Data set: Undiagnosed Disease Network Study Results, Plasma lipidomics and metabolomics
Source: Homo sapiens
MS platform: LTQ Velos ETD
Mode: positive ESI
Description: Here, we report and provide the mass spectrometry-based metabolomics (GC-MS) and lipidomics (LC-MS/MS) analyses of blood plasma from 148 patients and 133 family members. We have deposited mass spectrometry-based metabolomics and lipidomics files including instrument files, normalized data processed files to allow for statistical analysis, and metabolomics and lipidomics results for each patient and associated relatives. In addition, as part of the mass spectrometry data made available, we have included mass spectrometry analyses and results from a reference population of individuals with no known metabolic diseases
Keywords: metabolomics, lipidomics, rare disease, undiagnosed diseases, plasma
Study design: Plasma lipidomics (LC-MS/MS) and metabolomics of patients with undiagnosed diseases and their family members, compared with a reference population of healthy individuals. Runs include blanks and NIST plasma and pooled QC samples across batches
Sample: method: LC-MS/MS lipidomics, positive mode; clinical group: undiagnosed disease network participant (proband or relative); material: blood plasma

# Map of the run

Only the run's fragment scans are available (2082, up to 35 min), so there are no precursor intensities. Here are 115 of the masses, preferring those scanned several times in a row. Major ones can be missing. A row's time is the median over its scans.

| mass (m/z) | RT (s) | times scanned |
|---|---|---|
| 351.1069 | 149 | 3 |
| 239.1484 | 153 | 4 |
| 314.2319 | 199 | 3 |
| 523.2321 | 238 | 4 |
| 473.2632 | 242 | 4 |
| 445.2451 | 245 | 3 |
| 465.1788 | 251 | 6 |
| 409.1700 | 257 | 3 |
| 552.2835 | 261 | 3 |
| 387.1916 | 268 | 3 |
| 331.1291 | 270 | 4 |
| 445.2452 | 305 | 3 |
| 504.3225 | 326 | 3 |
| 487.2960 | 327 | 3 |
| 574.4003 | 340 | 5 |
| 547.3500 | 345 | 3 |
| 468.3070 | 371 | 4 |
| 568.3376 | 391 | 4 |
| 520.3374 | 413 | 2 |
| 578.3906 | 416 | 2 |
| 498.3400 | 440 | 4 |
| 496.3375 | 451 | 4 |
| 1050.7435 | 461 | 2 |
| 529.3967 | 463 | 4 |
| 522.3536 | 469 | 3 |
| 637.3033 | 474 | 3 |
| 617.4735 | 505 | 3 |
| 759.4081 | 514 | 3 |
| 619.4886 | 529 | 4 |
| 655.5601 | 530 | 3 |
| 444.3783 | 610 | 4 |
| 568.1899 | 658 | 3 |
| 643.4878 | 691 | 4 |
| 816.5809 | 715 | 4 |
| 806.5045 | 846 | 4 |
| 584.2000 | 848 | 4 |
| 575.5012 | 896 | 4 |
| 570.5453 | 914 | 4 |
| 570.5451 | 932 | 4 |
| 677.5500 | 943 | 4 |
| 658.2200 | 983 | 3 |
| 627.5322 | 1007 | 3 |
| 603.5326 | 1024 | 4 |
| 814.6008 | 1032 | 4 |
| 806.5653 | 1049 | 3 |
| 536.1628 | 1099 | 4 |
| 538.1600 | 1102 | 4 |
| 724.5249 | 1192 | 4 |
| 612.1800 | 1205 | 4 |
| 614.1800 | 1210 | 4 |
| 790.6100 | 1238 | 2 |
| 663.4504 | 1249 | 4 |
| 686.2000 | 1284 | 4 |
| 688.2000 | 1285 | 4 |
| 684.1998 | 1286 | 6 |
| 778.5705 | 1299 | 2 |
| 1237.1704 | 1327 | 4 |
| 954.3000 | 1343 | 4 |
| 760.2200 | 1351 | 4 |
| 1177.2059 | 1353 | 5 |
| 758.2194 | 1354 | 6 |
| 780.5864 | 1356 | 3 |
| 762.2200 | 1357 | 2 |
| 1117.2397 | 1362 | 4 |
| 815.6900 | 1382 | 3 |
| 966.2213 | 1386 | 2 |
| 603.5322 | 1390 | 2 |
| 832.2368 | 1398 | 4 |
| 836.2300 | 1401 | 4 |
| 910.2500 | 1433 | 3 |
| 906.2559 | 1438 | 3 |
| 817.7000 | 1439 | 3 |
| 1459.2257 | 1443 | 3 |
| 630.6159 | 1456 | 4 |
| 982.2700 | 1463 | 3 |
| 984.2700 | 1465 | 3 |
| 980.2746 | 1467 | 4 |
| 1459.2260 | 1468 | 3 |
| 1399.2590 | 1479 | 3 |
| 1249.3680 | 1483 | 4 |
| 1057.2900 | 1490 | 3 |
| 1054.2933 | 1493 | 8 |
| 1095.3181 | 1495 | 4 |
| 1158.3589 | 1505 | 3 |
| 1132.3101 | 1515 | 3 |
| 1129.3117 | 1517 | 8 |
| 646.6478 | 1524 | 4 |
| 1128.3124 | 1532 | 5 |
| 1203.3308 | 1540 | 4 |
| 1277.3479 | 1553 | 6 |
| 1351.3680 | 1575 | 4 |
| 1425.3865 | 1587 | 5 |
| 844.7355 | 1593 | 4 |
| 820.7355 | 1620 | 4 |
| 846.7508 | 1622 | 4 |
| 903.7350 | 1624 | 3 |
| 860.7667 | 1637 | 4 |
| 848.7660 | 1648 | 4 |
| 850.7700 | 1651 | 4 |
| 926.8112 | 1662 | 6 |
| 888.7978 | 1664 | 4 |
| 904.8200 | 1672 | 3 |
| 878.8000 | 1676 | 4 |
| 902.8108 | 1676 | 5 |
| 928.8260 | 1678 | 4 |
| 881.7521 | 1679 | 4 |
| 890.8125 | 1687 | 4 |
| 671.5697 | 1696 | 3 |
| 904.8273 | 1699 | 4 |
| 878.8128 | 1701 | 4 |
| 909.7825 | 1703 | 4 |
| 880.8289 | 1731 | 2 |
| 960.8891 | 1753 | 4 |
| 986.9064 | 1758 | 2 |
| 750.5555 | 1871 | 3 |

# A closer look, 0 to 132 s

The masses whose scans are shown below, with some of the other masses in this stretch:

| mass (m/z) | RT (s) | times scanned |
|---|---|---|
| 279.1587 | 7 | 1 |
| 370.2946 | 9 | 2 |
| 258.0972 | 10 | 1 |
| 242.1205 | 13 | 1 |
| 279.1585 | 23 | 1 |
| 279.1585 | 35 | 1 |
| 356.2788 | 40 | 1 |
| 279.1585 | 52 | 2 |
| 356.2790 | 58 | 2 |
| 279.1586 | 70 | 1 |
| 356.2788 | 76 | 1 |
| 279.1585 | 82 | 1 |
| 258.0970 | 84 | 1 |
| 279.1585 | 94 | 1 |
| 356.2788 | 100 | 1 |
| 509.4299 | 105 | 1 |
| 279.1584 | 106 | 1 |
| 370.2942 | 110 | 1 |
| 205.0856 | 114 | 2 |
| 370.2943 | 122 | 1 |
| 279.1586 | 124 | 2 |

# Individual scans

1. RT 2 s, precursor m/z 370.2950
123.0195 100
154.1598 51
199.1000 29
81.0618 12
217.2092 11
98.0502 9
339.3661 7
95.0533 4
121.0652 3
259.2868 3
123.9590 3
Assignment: Tentative composition C21H40NO4+. This scan alone may not settle the call.

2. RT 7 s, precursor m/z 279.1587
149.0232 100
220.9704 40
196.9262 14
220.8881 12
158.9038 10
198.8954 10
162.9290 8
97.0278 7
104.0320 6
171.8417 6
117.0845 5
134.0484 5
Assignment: Likely formula C16H22O4 ([M+H]+, ion C16H23O4+). Confidence 0.84. Likely class: Benzene and substituted derivatives. This scan alone may not settle the call.
Fragment ions: 97.0278 C5H5O2+; 149.0232 C8H5O3+

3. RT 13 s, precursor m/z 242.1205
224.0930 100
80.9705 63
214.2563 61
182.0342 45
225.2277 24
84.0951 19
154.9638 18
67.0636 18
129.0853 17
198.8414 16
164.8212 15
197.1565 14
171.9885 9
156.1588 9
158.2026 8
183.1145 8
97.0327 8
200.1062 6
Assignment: Tentative composition C12H20NO2S+. This scan alone may not settle the call. Some main peaks are unassigned, so the spectrum may be mixed.

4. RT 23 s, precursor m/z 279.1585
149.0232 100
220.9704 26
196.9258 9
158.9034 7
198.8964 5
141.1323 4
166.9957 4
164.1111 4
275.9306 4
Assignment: Likely formula C16H22O4 ([M+H]+, ion C16H23O4+). Confidence 0.94. Likely class: Benzene and substituted derivatives.
Fragment ions: 149.0232 C8H5O3+

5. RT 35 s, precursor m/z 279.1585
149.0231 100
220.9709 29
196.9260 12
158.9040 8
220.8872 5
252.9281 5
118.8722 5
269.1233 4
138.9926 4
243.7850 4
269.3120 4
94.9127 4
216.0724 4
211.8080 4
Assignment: Likely formula C16H22O4 ([M+H]+, ion C16H23O4+). Confidence 0.72. Likely class: Benzene and substituted derivatives. This scan alone may not settle the call.
Fragment ions: 149.0231 C8H5O3+
Structure candidates for C16H22O4 [M+H]+, most likely first: Dibutyl phthalate, CCCCOC(=O)c1ccccc1C(=O)OCCCC 0.25; Diisobutyl phthalate, CC(C)COC(=O)c1ccccc1C(=O)OCC(C)C 0.07; Octyl hydrogen phthalate, CCCCCCCCOC(=O)c1ccccc1C(=O)O 0.05; none of these 0.63

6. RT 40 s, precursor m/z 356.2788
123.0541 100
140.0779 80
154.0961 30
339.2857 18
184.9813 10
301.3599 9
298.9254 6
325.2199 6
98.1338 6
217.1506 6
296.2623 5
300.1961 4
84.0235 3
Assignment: Tentative composition C20H38NO4+. This scan alone may not settle the call.

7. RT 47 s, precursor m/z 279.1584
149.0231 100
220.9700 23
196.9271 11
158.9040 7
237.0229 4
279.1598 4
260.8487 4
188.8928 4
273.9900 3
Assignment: Likely formula C16H22O4 ([M+H]+, ion C16H23O4+). Confidence 0.95. Likely class: Benzene and substituted derivatives.
Fragment ions: 149.0231 C8H5O3+; 279.1598 C16H23O4+ (precursor)

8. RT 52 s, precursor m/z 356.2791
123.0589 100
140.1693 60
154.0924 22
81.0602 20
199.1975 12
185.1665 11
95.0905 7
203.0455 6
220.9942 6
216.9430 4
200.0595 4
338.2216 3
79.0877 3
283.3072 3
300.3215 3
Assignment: Tentative composition C20H38NO4+. This scan alone may not settle the call. Some main peaks are unassigned, so the spectrum may be mixed.

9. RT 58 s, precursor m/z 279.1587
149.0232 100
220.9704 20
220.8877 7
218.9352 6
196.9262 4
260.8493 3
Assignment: Likely formula C16H22O4 ([M+H]+, ion C16H23O4+). Confidence 0.95. Likely class: Benzene and substituted derivatives.
Fragment ions: 149.0232 C8H5O3+

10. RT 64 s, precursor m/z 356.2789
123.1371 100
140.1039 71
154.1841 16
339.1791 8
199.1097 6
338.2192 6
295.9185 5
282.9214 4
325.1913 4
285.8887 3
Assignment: Tentative composition C20H38NO4+. This scan alone may not settle the call. Some main peaks are unassigned, so the spectrum may be mixed.

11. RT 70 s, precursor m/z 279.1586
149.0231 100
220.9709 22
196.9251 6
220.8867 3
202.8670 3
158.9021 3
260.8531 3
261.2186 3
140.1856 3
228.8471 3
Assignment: Likely formula C16H22O4 ([M+H]+, ion C16H23O4+). Confidence 0.94. Likely class: Benzene and substituted derivatives.
Fragment ions: 149.0231 C8H5O3+

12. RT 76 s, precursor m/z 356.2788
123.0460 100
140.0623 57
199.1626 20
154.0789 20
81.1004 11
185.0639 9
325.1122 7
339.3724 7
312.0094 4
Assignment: Tentative composition C20H38NO4+. This scan alone may not settle the call. Some main peaks are unassigned, so the spectrum may be mixed.

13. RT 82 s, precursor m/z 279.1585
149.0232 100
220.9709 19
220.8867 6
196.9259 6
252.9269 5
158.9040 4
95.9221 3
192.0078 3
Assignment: Likely formula C16H22O4 ([M+H]+, ion C16H23O4+). Confidence 0.95. Likely class: Benzene and substituted derivatives.
Fragment ions: 149.0232 C8H5O3+

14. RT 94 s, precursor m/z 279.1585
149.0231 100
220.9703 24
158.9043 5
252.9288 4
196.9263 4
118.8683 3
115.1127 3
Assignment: Likely formula C16H22O4 ([M+H]+, ion C16H23O4+). Confidence 0.95. Likely class: Benzene and substituted derivatives.
Fragment ions: 149.0231 C8H5O3+

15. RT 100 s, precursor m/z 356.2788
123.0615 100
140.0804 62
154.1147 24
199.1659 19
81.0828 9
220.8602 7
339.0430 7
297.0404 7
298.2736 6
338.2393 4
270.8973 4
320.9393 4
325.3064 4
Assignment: Tentative composition C20H38NO4+. This scan alone may not settle the call. Some main peaks are unassigned, so the spectrum may be mixed.

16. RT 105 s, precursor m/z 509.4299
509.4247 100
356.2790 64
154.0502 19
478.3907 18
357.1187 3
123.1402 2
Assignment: Mass differences fit CH5N to 478.3907. Small ions: 154.0502 C7H8NO3+. Tentative formulas, best first: C30H57N2O4+, score 0.14. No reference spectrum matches.

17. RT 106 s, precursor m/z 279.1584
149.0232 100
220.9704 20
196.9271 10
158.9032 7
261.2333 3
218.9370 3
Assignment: Likely formula C16H22O4 ([M+H]+, ion C16H23O4+). Confidence 0.94. Likely class: Benzene and substituted derivatives.
Fragment ions: 149.0232 C8H5O3+

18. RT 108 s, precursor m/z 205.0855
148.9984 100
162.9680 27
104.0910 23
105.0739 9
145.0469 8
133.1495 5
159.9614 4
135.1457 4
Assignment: Tentative composition C12H13O3+. This scan alone may not settle the call. Some main peaks are unassigned, so the spectrum may be mixed.

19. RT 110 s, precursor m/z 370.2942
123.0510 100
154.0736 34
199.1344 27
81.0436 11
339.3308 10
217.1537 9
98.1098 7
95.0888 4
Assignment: Tentative composition C21H40NO4+. This scan alone may not settle the call. Some main peaks are unassigned, so the spectrum may be mixed.

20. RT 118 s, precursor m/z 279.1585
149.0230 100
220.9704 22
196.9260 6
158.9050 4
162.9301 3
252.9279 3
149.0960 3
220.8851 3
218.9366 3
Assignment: Likely formula C16H22O4 ([M+H]+, ion C16H23O4+). Confidence 0.94. Likely class: Benzene and substituted derivatives.
Fragment ions: 149.0230 C8H5O3+

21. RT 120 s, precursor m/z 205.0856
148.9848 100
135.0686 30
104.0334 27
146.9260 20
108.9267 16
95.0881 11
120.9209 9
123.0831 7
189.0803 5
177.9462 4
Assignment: Tentative composition C12H13O3+. This scan alone may not settle the call. Some main peaks are unassigned, so the spectrum may be mixed.

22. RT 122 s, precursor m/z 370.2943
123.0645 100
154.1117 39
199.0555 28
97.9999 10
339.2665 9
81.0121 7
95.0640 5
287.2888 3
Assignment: Tentative composition C21H40NO4+. This scan alone may not settle the call. Confidence 0.60.
Fragment ions: 123.0645 C4H11O4+

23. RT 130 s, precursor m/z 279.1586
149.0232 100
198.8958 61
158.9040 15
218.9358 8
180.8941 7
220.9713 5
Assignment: Tentative composition C16H23O4+. Confidence 0.62. Likely class: Benzene and substituted derivatives.
Fragment ions: 149.0232 C8H5O3+
Structure candidates for C16H22O4 [M+H]+, most likely first: Dibutyl phthalate, CCCCOC(=O)c1ccccc1C(=O)OCCCC 0.12; none of these 0.88

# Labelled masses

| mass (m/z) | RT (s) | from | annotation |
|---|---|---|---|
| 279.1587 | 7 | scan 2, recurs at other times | probably C16H22O4 [M+H]+ (perhaps background, or a peak's tail) |
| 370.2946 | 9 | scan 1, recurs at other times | tentatively C21H40NO4+ (perhaps background, or a peak's tail) |
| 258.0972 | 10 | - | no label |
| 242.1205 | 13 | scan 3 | tentatively C12H20NO2S+ (the spectrum may be mixed) |
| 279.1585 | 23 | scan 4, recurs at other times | probably C16H22O4 [M+H]+ (perhaps background, or a peak's tail) |
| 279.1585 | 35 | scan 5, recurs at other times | probably C16H22O4 [M+H]+ (perhaps background, or a peak's tail) |
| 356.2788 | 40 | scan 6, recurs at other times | tentatively C20H38NO4+ (perhaps background, or a peak's tail) |
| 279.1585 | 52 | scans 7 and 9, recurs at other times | probably C16H22O4 [M+H]+ (perhaps background, or a peak's tail) |
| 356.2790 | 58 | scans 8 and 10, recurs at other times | tentatively C20H38NO4+ (the spectrum may be mixed) (perhaps background, or a peak's tail) |
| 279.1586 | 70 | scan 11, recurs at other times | probably C16H22O4 [M+H]+ (perhaps background, or a peak's tail) |
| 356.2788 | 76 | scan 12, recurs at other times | tentatively C20H38NO4+ (the spectrum may be mixed) (perhaps background, or a peak's tail) |
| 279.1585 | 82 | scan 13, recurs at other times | probably C16H22O4 [M+H]+ (perhaps background, or a peak's tail) |
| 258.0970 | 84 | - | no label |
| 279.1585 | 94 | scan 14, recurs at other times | probably C16H22O4 [M+H]+ (perhaps background, or a peak's tail) |
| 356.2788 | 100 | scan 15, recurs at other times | tentatively C20H38NO4+ (the spectrum may be mixed) (perhaps background, or a peak's tail) |
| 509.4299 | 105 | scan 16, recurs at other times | no label (perhaps background, or a peak's tail) |
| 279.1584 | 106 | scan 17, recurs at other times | probably C16H22O4 [M+H]+ (perhaps background, or a peak's tail) |
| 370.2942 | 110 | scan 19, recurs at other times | tentatively C21H40NO4+ (the spectrum may be mixed) (perhaps background, or a peak's tail) |
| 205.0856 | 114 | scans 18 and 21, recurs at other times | tentatively C12H13O3+ (the spectrum may be mixed) (perhaps background, or a peak's tail) |
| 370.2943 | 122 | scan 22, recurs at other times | tentatively C21H40NO4+ (perhaps background, or a peak's tail) |
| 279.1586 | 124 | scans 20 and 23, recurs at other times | probably C16H22O4 [M+H]+ (perhaps background, or a peak's tail) |